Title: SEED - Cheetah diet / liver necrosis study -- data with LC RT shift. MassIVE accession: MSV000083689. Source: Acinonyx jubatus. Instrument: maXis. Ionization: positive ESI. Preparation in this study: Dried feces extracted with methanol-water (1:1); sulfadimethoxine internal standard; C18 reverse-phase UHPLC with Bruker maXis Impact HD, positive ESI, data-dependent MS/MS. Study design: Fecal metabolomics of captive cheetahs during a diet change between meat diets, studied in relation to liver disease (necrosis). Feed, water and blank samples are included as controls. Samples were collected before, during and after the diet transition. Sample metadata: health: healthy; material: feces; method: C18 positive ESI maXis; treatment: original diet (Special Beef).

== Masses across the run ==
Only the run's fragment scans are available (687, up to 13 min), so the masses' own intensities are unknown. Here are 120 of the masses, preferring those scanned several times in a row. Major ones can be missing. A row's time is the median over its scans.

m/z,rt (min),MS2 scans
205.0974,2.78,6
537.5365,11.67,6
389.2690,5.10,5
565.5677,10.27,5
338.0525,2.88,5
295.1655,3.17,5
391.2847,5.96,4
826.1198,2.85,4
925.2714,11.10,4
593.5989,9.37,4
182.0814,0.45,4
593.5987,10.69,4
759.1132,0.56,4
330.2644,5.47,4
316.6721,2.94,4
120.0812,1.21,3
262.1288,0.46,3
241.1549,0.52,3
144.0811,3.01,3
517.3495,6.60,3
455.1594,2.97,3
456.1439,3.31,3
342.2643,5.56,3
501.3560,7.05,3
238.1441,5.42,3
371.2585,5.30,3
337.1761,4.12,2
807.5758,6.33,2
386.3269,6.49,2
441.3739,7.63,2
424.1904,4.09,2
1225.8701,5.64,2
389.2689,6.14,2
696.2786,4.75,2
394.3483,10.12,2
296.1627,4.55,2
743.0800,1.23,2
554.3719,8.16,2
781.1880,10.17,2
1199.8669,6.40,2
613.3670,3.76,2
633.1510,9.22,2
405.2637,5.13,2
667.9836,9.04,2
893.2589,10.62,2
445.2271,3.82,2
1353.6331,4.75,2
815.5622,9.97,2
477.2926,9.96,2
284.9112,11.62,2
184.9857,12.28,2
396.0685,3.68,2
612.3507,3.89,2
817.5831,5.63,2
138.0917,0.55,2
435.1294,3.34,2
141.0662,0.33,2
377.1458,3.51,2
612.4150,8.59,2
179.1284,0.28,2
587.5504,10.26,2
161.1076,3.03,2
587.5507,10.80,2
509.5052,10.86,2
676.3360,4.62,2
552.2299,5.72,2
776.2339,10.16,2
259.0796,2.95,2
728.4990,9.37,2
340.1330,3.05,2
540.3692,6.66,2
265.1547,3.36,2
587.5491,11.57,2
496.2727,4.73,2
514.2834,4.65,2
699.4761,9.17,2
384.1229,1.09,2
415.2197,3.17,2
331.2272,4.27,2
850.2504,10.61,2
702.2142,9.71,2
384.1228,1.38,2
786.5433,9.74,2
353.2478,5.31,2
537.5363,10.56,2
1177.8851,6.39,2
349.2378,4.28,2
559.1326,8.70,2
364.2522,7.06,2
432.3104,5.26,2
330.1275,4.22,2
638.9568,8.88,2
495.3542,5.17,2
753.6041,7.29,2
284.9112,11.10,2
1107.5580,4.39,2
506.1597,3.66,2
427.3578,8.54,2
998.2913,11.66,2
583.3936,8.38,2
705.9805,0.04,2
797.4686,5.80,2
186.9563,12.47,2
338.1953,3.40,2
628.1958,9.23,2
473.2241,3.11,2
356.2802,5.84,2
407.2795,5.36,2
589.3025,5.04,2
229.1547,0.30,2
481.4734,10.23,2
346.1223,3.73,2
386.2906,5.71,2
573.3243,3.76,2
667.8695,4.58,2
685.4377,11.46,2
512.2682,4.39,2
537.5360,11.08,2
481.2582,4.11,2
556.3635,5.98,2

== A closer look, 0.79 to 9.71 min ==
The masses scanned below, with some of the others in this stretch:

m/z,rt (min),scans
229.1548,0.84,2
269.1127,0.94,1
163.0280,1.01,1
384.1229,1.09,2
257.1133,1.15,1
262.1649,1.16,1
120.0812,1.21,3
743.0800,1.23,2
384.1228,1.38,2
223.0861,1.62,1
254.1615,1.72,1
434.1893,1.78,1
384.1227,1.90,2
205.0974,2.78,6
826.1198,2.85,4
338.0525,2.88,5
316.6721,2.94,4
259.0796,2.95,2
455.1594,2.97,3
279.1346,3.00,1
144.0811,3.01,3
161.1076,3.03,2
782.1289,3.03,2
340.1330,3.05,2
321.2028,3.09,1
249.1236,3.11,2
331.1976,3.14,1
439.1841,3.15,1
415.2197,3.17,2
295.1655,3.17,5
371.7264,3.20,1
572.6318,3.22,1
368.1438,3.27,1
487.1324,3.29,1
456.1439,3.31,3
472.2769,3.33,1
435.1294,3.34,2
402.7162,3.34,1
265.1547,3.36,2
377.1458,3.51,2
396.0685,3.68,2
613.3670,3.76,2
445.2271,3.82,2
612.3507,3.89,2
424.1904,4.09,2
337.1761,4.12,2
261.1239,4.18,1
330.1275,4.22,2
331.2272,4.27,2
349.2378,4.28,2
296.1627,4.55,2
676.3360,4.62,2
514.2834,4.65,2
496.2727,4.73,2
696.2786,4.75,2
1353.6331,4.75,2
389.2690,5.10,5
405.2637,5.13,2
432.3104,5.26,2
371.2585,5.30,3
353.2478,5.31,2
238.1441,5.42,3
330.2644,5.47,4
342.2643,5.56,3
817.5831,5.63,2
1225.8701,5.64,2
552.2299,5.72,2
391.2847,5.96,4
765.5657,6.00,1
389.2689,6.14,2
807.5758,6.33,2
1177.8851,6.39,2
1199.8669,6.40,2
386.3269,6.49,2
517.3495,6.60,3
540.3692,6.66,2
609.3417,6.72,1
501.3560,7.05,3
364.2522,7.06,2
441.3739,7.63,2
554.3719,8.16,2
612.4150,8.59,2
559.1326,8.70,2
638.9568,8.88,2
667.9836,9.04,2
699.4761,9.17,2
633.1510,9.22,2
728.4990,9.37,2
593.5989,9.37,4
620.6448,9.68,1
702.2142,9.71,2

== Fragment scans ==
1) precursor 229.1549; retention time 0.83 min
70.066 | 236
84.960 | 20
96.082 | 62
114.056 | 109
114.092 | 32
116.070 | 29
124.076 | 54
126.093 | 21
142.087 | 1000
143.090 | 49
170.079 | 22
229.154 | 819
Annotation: [M]+ of C11H21N2O3; best candidate, uncertain: Tmap, CC(C(=O)N1CCCC1C(=O)[O-])[N+](C)(C)C. Confidence 0.68.
Peaks: 70.066 C4H8N+ loss of C7H13NO3 | 96.082 C6H10N+ loss of C5H11NO3 | 114.056 C5H8NO2+ loss of C6H13NO | 124.076 C7H10NO+ loss of C4H11NO2 | 142.087 C7H12NO2+ loss of C4H9NO | 229.154 precursor
Chance of each structure: Tmap, CC(C(=O)N1CCCC1C(=O)[O-])[N+](C)(C)C as [M]+: 0.68 | C[N+](C)(C)CCC(=O)N1CCCC1C(=O)O as [M]+ (in silico): 0.03 | other: 0.29

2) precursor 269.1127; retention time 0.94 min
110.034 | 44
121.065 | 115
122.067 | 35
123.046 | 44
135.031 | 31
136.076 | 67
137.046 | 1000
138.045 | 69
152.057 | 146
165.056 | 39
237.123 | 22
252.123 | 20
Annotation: Tentative composition C12H17N2O5+. This scan alone may not settle the call.

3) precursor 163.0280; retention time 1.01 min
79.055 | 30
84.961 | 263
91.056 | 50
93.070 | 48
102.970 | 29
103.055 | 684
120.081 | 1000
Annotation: Formula: undetermined. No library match.

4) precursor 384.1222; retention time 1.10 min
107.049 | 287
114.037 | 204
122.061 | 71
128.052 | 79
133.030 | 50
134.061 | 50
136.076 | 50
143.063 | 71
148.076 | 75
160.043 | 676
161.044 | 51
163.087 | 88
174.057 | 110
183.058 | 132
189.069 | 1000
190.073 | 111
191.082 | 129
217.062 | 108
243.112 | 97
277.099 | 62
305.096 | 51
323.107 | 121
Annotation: Tentatively amoxicilloic acid, CC1(C)SC(C(NC(=O)C(N)c2ccc(O)cc2)C(=O)O)NC1C(=O)O or a related isomer (C16H21N3O6S, [M+H]+). Confidence 0.59.
Peaks: 107.049 C7H7O+ | 114.037 C5H8NS+ | 122.061 C7H8NO+ | 128.052 C6H10NS+ | 134.061 C8H8NO+ | 136.076 C8H10NO+ | 148.076 C9H10NO+ | 160.043 C6H10NO2S+ | 163.087 C9H11N2O+ | 189.069 C7H13N2O2S+ loss of C9H9NO4 | 191.082 C10H11N2O2+ loss of C6H11NO4S | 217.062 C11H9N2O3+ loss of C5H13NO3S | 305.096 C15H17N2O3S+ loss of CH5NO3 | 323.107 C15H19N2O4S+ loss of CH3NO2

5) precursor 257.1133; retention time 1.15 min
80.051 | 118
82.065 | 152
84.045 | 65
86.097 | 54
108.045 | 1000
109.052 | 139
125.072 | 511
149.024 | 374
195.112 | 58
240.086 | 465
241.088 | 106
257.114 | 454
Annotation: [M+H]+ of C11H16N2O5; best candidate, uncertain: 1-(beta-Ribofuranosyl)-1,4-dihydronicotinamide, NC(=O)C1=CN(C2OC(CO)C(O)C2O)C=CC1. Confidence 0.56.
Peaks: 82.065 C5H8N+ loss of C6H9NO5 | 84.045 C4H6NO+ loss of C7H11NO4 | 86.097 C5H12N+ loss of C6H5NO5 | 108.045 C6H6NO+ loss of C5H11NO4 | 109.052 C6H7NO+• | 125.072 C6H9N2O+ loss of C5H8O4 | 149.024 C8H5O3+ | 257.114 precursor
Chance of each structure for C11H16N2O5 [M+H]+: 1-(beta-Ribofuranosyl)-1,4-dihydronicotinamide, NC(=O)C1=CN(C2OC(CO)C(O)C2O)C=CC1: 0.56 | NC(=O)C1=CN(C2(O)COC(CO)C2O)C=CC1: 0.03 | other: 0.41

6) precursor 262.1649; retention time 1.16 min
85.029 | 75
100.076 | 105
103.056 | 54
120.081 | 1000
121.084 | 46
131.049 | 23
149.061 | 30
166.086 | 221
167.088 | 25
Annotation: Tentatively the lipid CAR 5:0;O (C12H23NO5, [M+H]+). This scan alone may not settle the call. Confidence 0.53.
Peaks: 85.029 C4H5O2+ loss of C8H19NO3 | 100.076 C5H10NO+ loss of C7H14O4 | 120.081 C8H10N+ | 166.086 C9H12NO2+

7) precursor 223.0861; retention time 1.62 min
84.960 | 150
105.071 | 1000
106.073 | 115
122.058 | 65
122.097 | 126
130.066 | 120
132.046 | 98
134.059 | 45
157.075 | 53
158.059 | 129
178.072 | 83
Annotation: Low-mass fragments fit 105.071 C8H9+. Formula: undetermined. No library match.

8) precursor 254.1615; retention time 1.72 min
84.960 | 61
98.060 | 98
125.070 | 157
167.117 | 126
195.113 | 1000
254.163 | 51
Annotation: Tentative composition C11H20N5O2+. Confidence 0.53.
Peaks: 98.060 C5H8NO+ loss of C6H12N4O | 167.117 C7H13N5+• | 195.113 C10H15N2O2+ loss of CH5N3 | 254.163 precursor
Chance of each structure for C11H19N5O2 [M+H]+: Verpacamide A, NC(N)=NCCCC1NC(=O)C2CCCN2C1=O: 0.43 | other: 0.57

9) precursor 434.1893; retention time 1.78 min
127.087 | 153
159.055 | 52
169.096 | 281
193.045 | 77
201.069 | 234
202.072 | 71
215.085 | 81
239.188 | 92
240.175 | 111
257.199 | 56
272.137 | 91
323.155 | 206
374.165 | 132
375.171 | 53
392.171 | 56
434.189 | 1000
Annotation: Ion C17H32N5O4S2+, likely [M+H]+ of C17H31N5O4S2; structure open. This scan alone may not settle the call. Confidence 0.81.
Peaks: 127.087 C6H11N2O+ | 159.055 C9H7N2O+ | 169.096 C6H11N5O+• | 201.069 C6H11N5OS+• | 272.137 C10H18N5O4+ loss of C7H14S2 | 323.155 C15H23N4O2S+ | 434.189 precursor

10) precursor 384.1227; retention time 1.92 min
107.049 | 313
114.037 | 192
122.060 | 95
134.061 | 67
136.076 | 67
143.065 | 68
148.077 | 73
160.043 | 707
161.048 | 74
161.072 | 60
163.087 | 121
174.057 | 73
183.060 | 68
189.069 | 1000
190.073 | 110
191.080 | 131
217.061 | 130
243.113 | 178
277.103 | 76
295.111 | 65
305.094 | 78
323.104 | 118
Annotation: Tentatively amoxicilloic acid, CC1(C)SC(C(NC(=O)C(N)c2ccc(O)cc2)C(=O)O)NC1C(=O)O or a related isomer (C16H21N3O6S, [M+H]+). Confidence 0.59.
Peaks: 107.049 C7H7O+ | 114.037 C5H8NS+ | 122.060 C7H8NO+ | 134.061 C8H8NO+ | 136.076 C8H10NO+ | 143.065 C6H11N2S+ | 148.077 C9H10NO+ | 160.043 C6H10NO2S+ | 161.072 C9H9N2O+ | 163.087 C9H11N2O+ | 183.060 C8H11N2OS+ | 189.069 C7H13N2O2S+ loss of C9H9NO4 | 217.061 C11H9N2O3+ loss of C5H13NO3S | 243.113 C14H15N2O2+ loss of C2H7NO4S | 295.111 C14H19N2O3S+ loss of C2H3NO3

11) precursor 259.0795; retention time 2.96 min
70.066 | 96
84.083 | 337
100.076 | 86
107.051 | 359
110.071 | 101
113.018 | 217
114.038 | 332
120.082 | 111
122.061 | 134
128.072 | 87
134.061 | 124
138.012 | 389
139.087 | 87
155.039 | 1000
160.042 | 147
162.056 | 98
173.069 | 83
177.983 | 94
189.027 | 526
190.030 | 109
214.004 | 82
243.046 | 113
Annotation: Ion C8H15N6S2+, likely [M+H]+ of C8H14N6S2; structure open. Confidence 0.83. Class: Azoles.
Peaks: 70.066 C4H8N+ loss of C4H7N5S2 | 110.071 C5H8N3+ loss of C3H7N3S2 | 113.018 C4H5N2S+ loss of C4H10N4S | 114.038 C5H8NS+ loss of C3H7N5S | 138.012 C5H4N3S+ loss of C3H11N3S | 155.039 C5H7N4S+ loss of C3H8N2S | 189.027 C5H9N4S2+ loss of C3H6N2
Chance of each structure: N=C(N)CCSCc1csc(N=C(N)N)n1 as [M+H]+: 0.16 | CCOC(C)C(C=NNC(N)=S)=NNC(N)=S as [M+H-H2O]+: 0.08 | other: 0.76

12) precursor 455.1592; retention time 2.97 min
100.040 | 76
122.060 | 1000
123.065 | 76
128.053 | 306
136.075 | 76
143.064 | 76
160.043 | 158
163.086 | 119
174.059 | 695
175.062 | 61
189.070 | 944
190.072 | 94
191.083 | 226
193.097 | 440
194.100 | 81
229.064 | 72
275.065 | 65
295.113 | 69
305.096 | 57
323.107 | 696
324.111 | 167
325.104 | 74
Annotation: Ion C19H27N4O7S+, likely [M+H]+ of C19H26N4O7S; structure open. Confidence 0.82. Class: Carboxylic acids and derivatives.
Peaks: 100.040 C4H6NO2+ | 122.060 C7H8NO+ | 128.053 C6H10NS+ | 136.075 C8H10NO+ | 143.064 C6H11N2S+ | 160.043 C6H10NO2S+ | 174.059 C7H12NO2S+ | 193.097 C10H13N2O2+ | 295.113 C14H19N2O3S+ loss of C5H8N2O4 | 305.096 C15H17N2O3S+ loss of C4H10N2O4 | 323.107 C15H19N2O4S+ loss of C4H8N2O3 | 325.104 C14H17N2O7+ loss of C5H10N2S
Chance of each structure for C19H26N4O7S [M+H]+: CC(N)C(=O)NC(C(=O)NC(C(=O)O)C1NC(C(=O)O)C(C)(C)S1)c1ccc(O)cc1 (in silico): 0.10 | other: 0.90

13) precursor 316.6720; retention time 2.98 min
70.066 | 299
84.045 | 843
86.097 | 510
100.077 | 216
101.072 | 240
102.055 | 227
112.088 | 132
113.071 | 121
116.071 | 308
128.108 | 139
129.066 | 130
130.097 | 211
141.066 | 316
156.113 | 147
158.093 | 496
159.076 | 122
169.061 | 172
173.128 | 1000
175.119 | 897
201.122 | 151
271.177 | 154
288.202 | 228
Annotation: Low-mass fragments fit 116.071 C5H10NO2+, 113.071 C5H9N2O+, 102.055 C4H8NO2+, 101.072 C4H9N2O+, 86.097 C5H12N+. Often a marker: 86.097 (leucine or isoleucine immonium); isomers are possible. Formula: undetermined. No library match.

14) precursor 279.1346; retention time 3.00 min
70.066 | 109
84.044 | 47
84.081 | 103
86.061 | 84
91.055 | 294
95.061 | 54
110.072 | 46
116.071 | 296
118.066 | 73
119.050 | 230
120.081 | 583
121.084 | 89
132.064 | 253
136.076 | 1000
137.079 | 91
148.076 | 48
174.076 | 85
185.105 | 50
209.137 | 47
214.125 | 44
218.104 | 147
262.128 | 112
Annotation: Tentatively tyrosyl-proline, NC(Cc1ccc(O)cc1)C(=O)N1CCCC1C(=O)O or a related isomer (C14H18N2O4, [M+H]+). Confidence 0.53. Class: Carboxylic acids and derivatives.
Peaks: 70.066 C4H8N+ | 84.044 C4H6NO+ loss of C10H13NO3 | 84.081 C5H10N+ loss of C9H9NO4 | 91.055 C7H7+ loss of C7H12N2O4 | 95.061 C5H7N2+ loss of C9H12O4 | 116.071 C5H10NO2+ loss of C9H9NO2 | 118.066 C8H8N+ loss of C6H11NO4 | 119.050 C8H7O+ loss of C6H12N2O3 | 120.081 C8H10N+ loss of C6H9NO4 | 136.076 C8H10NO+ loss of C6H9NO3 | 148.076 C9H10NO+ loss of C5H9NO3 | 174.076 C7H12NO4+ loss of C7H7N

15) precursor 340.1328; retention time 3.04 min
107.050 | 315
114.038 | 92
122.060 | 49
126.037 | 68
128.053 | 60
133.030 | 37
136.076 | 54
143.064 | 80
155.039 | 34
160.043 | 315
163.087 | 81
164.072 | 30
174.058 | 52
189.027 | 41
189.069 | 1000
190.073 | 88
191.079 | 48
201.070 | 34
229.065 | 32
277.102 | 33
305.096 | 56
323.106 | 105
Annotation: [M+H]+ of C15H21N3O4S; best candidate, uncertain: CC1(C)SC(CNC(=O)C(N)c2ccc(O)cc2)NC1C(=O)O. Confidence 0.63. Class: Carboxylic acids and derivatives.
Peaks: 107.050 C7H7O+ | 114.038 C5H8NS+ | 122.060 C7H8NO+ | 126.037 C6H8NS+ | 128.053 C6H10NS+ | 136.076 C8H10NO+ | 143.064 C6H11N2S+ loss of C9H11NO4 | 160.043 C6H10NO2S+ loss of C9H12N2O2 | 163.087 C9H11N2O+ loss of C6H11NO3S | 174.058 C7H12NO2S+ loss of C8H10N2O2 | 189.069 C7H13N2O2S+ loss of C8H9NO2 | 305.096 C15H17N2O3S+ loss of H2O + NH3 | 323.106 C15H19N2O4S+ loss of NH3
Chance of each structure for C15H21N3O4S [M+H]+: CC1(C)SC(CNC(=O)C(N)c2ccc(O)cc2)NC1C(=O)O: 0.63 | other: 0.37

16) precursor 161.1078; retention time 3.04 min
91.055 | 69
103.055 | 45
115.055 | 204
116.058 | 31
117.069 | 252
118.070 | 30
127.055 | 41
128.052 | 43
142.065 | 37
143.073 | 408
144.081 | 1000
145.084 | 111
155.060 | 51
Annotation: [M+H]+ of C10H12N2, probably Tryptamine, NCCc1c[nH]c2ccccc12. Confidence 0.83. Class: Indoles and derivatives.
Peaks: 91.055 C7H7+ loss of C3H6N2 | 103.055 C8H7+ loss of C2H6N2 | 115.055 C9H7+ loss of CH6N2 | 143.073 C10H9N+• | 144.081 C10H10N+ loss of NH3
Chance of each structure for C10H12N2 [M+H]+: Tryptamine, NCCc1c[nH]c2ccccc12: 0.83 | other: 0.17

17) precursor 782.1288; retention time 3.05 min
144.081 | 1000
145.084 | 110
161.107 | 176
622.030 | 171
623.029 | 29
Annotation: Low-mass fragments fit 161.107 C10H13N2+, 144.081 C10H10N+. Formula: undetermined. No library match.

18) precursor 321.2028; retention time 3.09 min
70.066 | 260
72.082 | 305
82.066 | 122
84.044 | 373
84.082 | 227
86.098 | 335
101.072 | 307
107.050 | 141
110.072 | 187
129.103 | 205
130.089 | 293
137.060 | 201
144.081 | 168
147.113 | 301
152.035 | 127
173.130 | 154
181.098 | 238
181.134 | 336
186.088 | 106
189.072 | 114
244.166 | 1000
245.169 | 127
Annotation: Low-mass fragments fit 147.113 C6H15N2O2+, 129.103 C6H13N2O+, 107.050 C7H7O+, 84.044 C4H6NO+. Often a marker: 84.044 (glutamate or glutamine fragment); isomers are possible. Formula: undetermined. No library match.

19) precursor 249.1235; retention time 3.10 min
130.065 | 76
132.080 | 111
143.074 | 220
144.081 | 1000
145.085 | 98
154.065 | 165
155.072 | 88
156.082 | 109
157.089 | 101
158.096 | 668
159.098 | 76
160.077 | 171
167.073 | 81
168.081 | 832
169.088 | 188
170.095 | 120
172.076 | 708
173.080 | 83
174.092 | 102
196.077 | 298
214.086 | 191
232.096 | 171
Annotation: Ion C13H17N2O3+, likely [M+H]+ of C13H16N2O3; structure open. Confidence 0.82.
Peaks: 130.065 C9H8N+ loss of C4H9NO3 | 143.074 C10H9N+• | 144.081 C10H10N+ loss of C3H7NO3 | 154.065 C11H8N+ | 156.082 C11H10N+ loss of C2H7NO3 | 157.089 C11H11N+• | 158.096 C11H12N+ loss of C2H5NO3 | 168.081 C12H10N+ | 172.076 C11H10NO+ loss of C2H7NO2 | 174.092 C11H12NO+ loss of C2H5NO2 | 196.077 C13H10NO+ loss of 2 H2O + NH3 | 214.086 C13H12NO2+ loss of H2O + NH3
Chance of each structure for C13H16N2O3 [M+H]+: 2-amino-3-[2-(2-hydroxyethyl)-1H-indol-3-yl]propanoic acid, NC(Cc1c(CCO)[nH]c2ccccc12)C(=O)O: 0.26 | NC(CC12COCC1Nc1ccccc12)C(=O)O: 0.06 | NC(CC12CCOC1Nc1ccccc12)C(=O)O: 0.04 | NC(CC12OCCC1Nc1ccccc12)C(=O)O: 0.04 | other: 0.60

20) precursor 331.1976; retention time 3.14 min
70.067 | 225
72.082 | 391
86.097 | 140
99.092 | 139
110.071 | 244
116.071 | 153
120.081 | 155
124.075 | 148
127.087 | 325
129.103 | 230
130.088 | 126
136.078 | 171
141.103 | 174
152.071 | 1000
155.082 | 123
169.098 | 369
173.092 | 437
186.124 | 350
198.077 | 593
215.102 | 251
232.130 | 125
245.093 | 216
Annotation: Tentatively Val-Asn-Val, CC(C)C(N)C(=O)NC(CC(N)=O)C(=O)NC(C(=O)O)C(C)C or a related isomer (C14H26N4O5, [M+H]+). Confidence 0.51. Class: Polypeptides.
Peaks: 86.097 C5H12N+ | 99.092 C5H11N2+ | 110.071 C5H8N3+ | 116.071 C5H10NO2+ | 120.081 C8H10N+ | 124.075 C7H10NO+ | 127.087 C6H11N2O+ | 129.103 C6H13N2O+ | 141.103 C7H13N2O+ loss of C7H14N2O4 | 152.071 C8H10NO2+ loss of C6H17N3O3 | 155.082 C7H11N2O2+ loss of C7H16N2O3 | 169.098 C8H13N2O2+ loss of C6H14N2O3 | 173.092 C7H13N2O3+ loss of C7H14N2O2 | 186.124 C8H16N3O2+ loss of C6H11NO3 | 198.077 C9H12NO4+ loss of C5H15N3O | 232.130 C9H18N3O4+ loss of C5H9NO
Chance of each structure for C14H26N4O5 [M+H]+: Val-Asn-Val, CC(C)C(N)C(=O)NC(CC(N)=O)C(=O)NC(C(=O)O)C(C)C: 0.32 | other: 0.68

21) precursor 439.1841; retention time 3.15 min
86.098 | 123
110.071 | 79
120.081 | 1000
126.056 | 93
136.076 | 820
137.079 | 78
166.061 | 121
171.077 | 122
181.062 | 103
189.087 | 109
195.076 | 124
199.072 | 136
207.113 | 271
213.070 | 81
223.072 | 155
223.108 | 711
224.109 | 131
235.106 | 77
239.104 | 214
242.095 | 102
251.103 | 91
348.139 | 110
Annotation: Tentative composition C19H27N4O8+. Confidence 0.69.
Peaks: 110.071 C5H8N3+ | 120.081 C8H10N+ | 136.076 C8H10NO+ | 166.061 C7H8N3O2+ | 171.077 C7H11N2O3+ | 181.062 C8H9N2O3+ | 189.087 C7H13N2O4+ | 199.072 C8H11N2O4+ | 207.113 C11H15N2O2+ | 213.070 C17H9+ | 223.072 C10H11N2O4+ | 223.108 C11H15N2O3+ | 239.104 C11H15N2O4+ | 242.095 C15H14O3+• | 251.103 C12H15N2O4+ loss of C7H12N2O4
Chance of each structure for C19H26N4O8 [M+H]+: NC(CCC(=O)O)C(=O)NC(CO)C(=O)NC(Cc1ccccc1)C(=O)NCC(=O)O (in silico): 0.17 | other: 0.83

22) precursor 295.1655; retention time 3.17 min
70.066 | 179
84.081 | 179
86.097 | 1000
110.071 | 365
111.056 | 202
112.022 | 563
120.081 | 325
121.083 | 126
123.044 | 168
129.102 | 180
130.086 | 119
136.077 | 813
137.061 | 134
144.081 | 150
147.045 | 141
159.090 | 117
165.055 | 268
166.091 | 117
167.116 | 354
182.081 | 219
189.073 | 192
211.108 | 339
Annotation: Tentatively H-Leu-Tyr-OH, CC(C)CC(N)C(=O)NC(Cc1ccc(O)cc1)C(=O)O or a related isomer (C15H22N2O4, [M+H]+). Confidence 0.61. Class: Carboxylic acids and derivatives.
Peaks: 84.081 C5H10N+ | 86.097 C5H12N+ | 111.056 C5H7N2O+ loss of C10H16O3 | 120.081 C8H10N+ loss of C7H13NO4 | 123.044 C7H7O2+ loss of C8H16N2O2 | 129.102 C6H13N2O+ loss of C9H10O3 | 130.086 C6H12NO2+ loss of C9H11NO2 | 136.077 C8H10NO+ loss of C7H13NO3 | 137.061 C8H9O2+ loss of C7H14N2O2 | 144.081 C10H10N+ loss of C5H13NO4 | 147.045 C9H7O2+ loss of C6H16N2O2 | 165.055 C9H9O3+ loss of C6H14N2O | 182.081 C9H12NO3+ loss of C6H11NO | 211.108 C10H15N2O3+ loss of C5H8O
Chance of each structure for C15H22N2O4 [M+H]+: H-Leu-Tyr-OH, CC(C)CC(N)C(=O)NC(Cc1ccc(O)cc1)C(=O)O: 0.37 | Ile-Tyr, CCC(C)C(N)C(=O)NC(Cc1ccc(O)cc1)C(=O)O: 0.06 | other: 0.57

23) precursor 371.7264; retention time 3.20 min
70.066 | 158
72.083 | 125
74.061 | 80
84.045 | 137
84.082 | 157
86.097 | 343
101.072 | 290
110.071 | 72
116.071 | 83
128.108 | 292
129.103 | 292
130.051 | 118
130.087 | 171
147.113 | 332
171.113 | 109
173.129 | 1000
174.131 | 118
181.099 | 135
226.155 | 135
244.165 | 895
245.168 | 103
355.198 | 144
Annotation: Low-mass fragments fit 147.113 C6H15N2O2+, 130.087 C6H12NO2+, 116.071 C5H10NO2+, 110.071 C5H8N3+, 86.097 C5H12N+, 84.045 C4H6NO+. Often a marker: 86.097 (leucine or isoleucine immonium); isomers are possible. Formula: undetermined. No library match.

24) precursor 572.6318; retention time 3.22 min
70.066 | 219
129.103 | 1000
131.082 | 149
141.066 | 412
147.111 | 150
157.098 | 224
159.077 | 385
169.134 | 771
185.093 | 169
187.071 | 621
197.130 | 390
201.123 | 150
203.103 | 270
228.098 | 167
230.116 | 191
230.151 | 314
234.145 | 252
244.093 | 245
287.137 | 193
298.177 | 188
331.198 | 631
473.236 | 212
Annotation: Low-mass fragments fit 169.134 C9H17N2O+, 159.077 C6H11N2O3+, 157.098 C7H13N2O2+, 141.066 C6H9N2O2+, 129.103 C6H13N2O+. Formula: undetermined. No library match.

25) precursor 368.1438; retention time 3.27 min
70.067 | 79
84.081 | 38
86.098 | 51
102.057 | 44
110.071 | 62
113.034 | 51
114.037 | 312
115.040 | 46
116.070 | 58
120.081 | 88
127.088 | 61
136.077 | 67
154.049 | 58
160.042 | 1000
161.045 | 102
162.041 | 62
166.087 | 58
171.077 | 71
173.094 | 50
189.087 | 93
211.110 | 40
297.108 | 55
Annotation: Tentative composition C14H23N3NaO7+. This ion alone may not settle the call. Some main peaks are unassigned, so the spectrum may be mixed.

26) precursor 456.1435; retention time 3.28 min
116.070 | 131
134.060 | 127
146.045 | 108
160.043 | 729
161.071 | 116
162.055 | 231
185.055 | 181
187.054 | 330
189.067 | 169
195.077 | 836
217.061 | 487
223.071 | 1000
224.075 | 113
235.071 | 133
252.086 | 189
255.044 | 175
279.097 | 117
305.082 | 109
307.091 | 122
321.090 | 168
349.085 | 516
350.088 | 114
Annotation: Ranked ion formulas (unconfirmed): C19H26N3O8S+ 0.84. Top candidate: [M+H]+ of C19H25N3O8S. Under C19H26N3O8S+: fragment formulas: 349.085 C16H17N2O5S+, 321.090 C15H17N2O4S+, 307.091 C18H15N2OS+, 279.097 C13H15N2O5+, 255.044 C10H11N2O4S+, 252.086 C12H14NO5+, 235.071 C11H11N2O4+, 223.071 C10H11N2O4+, 217.061 C11H9N2O3+, 195.077 C9H11N2O3+, 189.067 C10H9N2O2+, 185.055 C7H9N2O4+, 162.055 C9H8NO2+, 161.071 C9H9N2O+, 160.043 C6H10NO2S+, 146.045 C5H8NO4+, 134.060 C8H8NO+, 116.070 C5H10NO2+. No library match.

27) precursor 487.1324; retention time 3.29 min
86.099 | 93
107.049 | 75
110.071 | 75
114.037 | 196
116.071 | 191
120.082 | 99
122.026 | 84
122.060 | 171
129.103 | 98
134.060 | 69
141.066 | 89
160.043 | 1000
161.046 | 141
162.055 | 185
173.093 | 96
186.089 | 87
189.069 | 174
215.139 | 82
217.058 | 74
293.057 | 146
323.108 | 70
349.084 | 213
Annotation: Low-mass fragments fit 173.093 C7H13N2O3+, 141.066 C6H9N2O2+, 129.103 C6H13N2O+, 116.071 C5H10NO2+, 110.071 C5H8N3+. Formula: undetermined. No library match.

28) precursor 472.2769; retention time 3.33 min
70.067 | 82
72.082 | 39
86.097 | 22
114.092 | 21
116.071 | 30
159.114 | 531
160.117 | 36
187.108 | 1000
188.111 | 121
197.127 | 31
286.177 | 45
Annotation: Tentative composition C21H38N5O7+. Confidence 0.53.
Peaks: 159.114 C7H15N2O2+ | 187.108 C8H15N2O3+ | 286.177 C13H24N3O4+ loss of C8H14N2O3

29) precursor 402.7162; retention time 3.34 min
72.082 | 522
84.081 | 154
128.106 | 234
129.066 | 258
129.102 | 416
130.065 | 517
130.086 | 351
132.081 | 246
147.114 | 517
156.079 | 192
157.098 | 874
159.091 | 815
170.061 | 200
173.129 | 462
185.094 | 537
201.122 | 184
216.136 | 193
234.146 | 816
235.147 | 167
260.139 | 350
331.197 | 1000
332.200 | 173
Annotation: Low-mass fragments fit 173.129 C8H17N2O2+, 159.091 C10H11N2+, 157.098 C7H13N2O2+, 132.081 C9H10N+, 130.065 C9H8N+, 129.066 C5H9N2O2+, 84.081 C5H10N+. Often a marker: 159.091 (tryptophan immonium), 130.065 (indole methylene), 84.081 (lysine or pipecolate immonium); isomers are possible. Formula: undetermined. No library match.

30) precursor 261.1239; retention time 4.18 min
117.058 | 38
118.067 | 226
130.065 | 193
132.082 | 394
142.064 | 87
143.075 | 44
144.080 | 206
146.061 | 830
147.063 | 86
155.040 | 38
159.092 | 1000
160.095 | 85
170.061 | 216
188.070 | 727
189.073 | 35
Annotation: Tentatively 3-(1H-indol-3-yl)-2-(propanoylamino)propanoic acid, CCC(=O)NC(Cc1c[nH]c2ccccc12)C(=O)O or a related isomer (C14H16N2O3, [M+H]+). This structure is predicted, not taken from a compound database. Confidence 0.83. Class: Carboxylic acids and derivatives.
Peaks: 130.065 C9H8N+ loss of C5H9NO3 | 132.082 C9H10N+ loss of C5H7NO3 | 146.061 C9H8NO+ loss of C5H9NO2 | 159.092 C10H11N2+ loss of C4H6O3 | 170.061 C11H8NO+ loss of C3H9NO2 | 188.070 C11H10NO2+ loss of C3H7NO

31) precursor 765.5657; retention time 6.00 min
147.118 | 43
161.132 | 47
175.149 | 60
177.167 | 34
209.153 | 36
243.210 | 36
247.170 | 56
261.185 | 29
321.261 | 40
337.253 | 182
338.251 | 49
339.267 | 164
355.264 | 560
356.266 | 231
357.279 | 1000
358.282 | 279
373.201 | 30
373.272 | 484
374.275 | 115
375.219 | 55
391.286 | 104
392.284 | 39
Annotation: Tentative composition C48H77O7+. This spectrum alone may not be enough to confirm it. Confidence 0.58.
Peaks: 175.149 C13H19+ | 247.170 C16H23O2+ | 337.253 C24H33O+ | 355.264 C24H35O2+ | 357.279 C24H37O2+ | 375.219 C22H31O5+ | 391.286 C24H39O4+
Chance of each structure: CC(CCC(=O)OC1CCC2(C)C(C1)CC(O)C1C2CCC2(C)C(C(C)CCC(=O)O)CCC12)C1CCC2C3C(=O)CC4CC(O)CCC4(C)C3CCC12C as [M+H]+: 0.15 | CC(CCC(=O)O)C1CCC2C3C(O)CC4CC(OC(=O)CCC(C)C5CCC6C7C(O)CC8CC(O)CCC8(C)C7CC(O)C56C)CCC4(C)C3CCC12C as [M+H-H2O]+: 0.05 | CC(CCC(=O)OC1CCC2(C)C(CCC3C2CC(O)C2(C)C(C(C)CCC(=O)O)CCC32)C1)C1CCC2C3CCC4CC(O)CCC4(C)C3CC(=O)C12C as [M+H]+: 0.03 | other: 0.77

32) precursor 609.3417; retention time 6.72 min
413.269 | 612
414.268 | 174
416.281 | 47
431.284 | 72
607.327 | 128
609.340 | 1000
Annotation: Tentative composition C36H49O8+. Confidence 0.53.
Peaks: 413.269 C26H37O4+ loss of C10H12O4 | 609.340 precursor

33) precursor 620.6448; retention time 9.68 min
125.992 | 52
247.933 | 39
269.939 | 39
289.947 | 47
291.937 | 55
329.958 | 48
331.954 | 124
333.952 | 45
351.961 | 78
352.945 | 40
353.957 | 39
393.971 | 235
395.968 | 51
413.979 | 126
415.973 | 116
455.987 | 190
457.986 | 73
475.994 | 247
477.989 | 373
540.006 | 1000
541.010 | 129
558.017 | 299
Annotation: Likely inorganic or metal-containing ion. This scan alone may not settle the call. Confidence 0.73.

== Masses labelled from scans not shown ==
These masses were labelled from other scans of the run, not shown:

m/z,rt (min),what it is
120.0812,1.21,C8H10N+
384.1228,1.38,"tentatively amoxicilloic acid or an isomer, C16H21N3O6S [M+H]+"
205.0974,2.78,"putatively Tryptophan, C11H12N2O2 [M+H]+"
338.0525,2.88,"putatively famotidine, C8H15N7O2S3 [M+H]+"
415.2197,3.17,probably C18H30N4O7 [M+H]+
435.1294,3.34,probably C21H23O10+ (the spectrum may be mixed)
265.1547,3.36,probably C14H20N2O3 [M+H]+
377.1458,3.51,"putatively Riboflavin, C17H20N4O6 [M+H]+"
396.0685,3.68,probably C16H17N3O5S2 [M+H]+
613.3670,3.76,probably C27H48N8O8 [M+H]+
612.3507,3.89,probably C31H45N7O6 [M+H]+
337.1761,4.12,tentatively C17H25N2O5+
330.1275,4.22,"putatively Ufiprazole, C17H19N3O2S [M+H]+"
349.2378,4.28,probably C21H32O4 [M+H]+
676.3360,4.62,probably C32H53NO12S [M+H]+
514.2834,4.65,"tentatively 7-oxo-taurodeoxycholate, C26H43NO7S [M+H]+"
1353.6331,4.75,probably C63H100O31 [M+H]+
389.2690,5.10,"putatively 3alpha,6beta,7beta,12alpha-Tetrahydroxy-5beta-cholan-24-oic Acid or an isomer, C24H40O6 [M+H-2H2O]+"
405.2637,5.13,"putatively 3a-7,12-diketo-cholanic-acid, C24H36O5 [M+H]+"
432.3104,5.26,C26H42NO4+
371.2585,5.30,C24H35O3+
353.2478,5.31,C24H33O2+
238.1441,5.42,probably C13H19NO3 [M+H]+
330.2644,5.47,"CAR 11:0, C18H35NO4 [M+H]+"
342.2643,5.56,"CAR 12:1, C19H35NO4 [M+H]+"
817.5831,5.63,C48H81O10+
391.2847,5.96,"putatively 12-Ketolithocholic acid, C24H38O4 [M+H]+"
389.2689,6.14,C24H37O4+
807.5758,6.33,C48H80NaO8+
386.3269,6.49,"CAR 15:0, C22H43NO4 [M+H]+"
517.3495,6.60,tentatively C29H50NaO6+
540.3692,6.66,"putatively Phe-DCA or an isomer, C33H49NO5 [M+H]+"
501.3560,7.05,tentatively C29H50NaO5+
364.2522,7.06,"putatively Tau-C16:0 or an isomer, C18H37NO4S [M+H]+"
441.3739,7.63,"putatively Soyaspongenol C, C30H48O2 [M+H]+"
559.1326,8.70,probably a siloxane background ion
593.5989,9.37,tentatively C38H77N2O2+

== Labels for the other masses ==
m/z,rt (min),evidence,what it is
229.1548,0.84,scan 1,"tentatively Tmap, C11H21N2O3 [M]+"
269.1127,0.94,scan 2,tentatively C12H17N2O5+
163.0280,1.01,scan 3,unlabelled
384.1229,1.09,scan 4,"tentatively amoxicilloic acid or an isomer, C16H21N3O6S [M+H]+"
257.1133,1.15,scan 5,"tentatively 1-(beta-Ribofuranosyl)-1,4-dihydronicotinamide, C11H16N2O5 [M+H]+"
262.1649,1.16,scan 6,"tentatively CAR 5:0;O, C12H23NO5 [M+H]+"
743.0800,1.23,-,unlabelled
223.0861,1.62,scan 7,unlabelled
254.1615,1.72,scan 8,tentatively C11H20N5O2+
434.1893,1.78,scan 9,probably C17H31N5O4S2 [M+H]+
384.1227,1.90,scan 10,"tentatively amoxicilloic acid or an isomer, C16H21N3O6S [M+H]+"
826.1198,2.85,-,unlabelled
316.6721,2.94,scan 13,unlabelled
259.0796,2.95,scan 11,probably C8H14N6S2 [M+H]+
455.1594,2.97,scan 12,probably C19H26N4O7S [M+H]+
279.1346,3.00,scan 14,"tentatively tyrosyl-proline or an isomer, C14H18N2O4 [M+H]+"
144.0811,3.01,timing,probably [M+H-NH3]+ of the molecule that gives 161.1076 (likely Tryptamine)
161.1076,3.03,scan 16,"likely Tryptamine, C10H12N2 [M+H]+"
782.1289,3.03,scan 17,unlabelled
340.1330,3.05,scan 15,"tentatively CC1(C)SC(CNC(=O)C(N)c2ccc(O)cc2)NC1C(=O)O, C15H21N3O4S [M+H]+"
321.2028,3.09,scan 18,unlabelled
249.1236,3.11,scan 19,probably C13H16N2O3 [M+H]+
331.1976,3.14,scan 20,"tentatively Val-Asn-Val or an isomer, C14H26N4O5 [M+H]+"
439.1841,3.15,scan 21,tentatively C19H27N4O8+
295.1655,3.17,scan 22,"tentatively H-Leu-Tyr-OH or an isomer, C15H22N2O4 [M+H]+"
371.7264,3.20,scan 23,unlabelled
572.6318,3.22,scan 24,unlabelled
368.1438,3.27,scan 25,tentatively C14H23N3NaO7+ (the spectrum may be mixed)
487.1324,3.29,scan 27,unlabelled
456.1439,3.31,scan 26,unlabelled
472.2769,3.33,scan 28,tentatively C21H38N5O7+
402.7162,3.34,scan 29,unlabelled
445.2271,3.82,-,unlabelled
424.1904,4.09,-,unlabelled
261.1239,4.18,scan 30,"tentatively 3-(1H-indol-3-yl)-2-(propanoylamino)propanoic acid or an isomer, C14H16N2O3 [M+H]+"
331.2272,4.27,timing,probably [M+H-H2O]+ of the molecule that gives 349.2378 (C21H32O4)
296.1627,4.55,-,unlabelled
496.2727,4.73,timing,probably [M+H-H2O]+ of the molecule that gives 514.2834 (tentatively 7-oxo-taurodeoxycholate)
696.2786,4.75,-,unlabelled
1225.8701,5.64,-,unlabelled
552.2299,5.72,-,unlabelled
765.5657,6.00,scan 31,tentatively C48H77O7+
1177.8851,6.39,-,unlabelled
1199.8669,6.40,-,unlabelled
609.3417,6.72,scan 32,tentatively C36H49O8+
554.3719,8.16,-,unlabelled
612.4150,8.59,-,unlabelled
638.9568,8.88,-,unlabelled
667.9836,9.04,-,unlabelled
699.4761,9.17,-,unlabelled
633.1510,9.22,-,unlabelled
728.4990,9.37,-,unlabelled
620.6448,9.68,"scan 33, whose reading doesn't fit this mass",unlabelled
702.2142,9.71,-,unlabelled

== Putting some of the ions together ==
- At 3.03 min, 2 masses probably come from one molecule, likely Tryptamine (C10H12N2): 161.1076 [M+H]+ and 144.0811 [M+H-NH3]+.
- At 4.28 min, 2 masses probably come from one molecule, C21H32O4: 349.2378 [M+H]+ and 331.2272 [M+H-H2O]+.
- At 4.65 min, 2 masses probably come from one molecule, tentatively 7-oxo-taurodeoxycholate (C26H43NO7S): 514.2834 [M+H]+ and 496.2727 [M+H-H2O]+.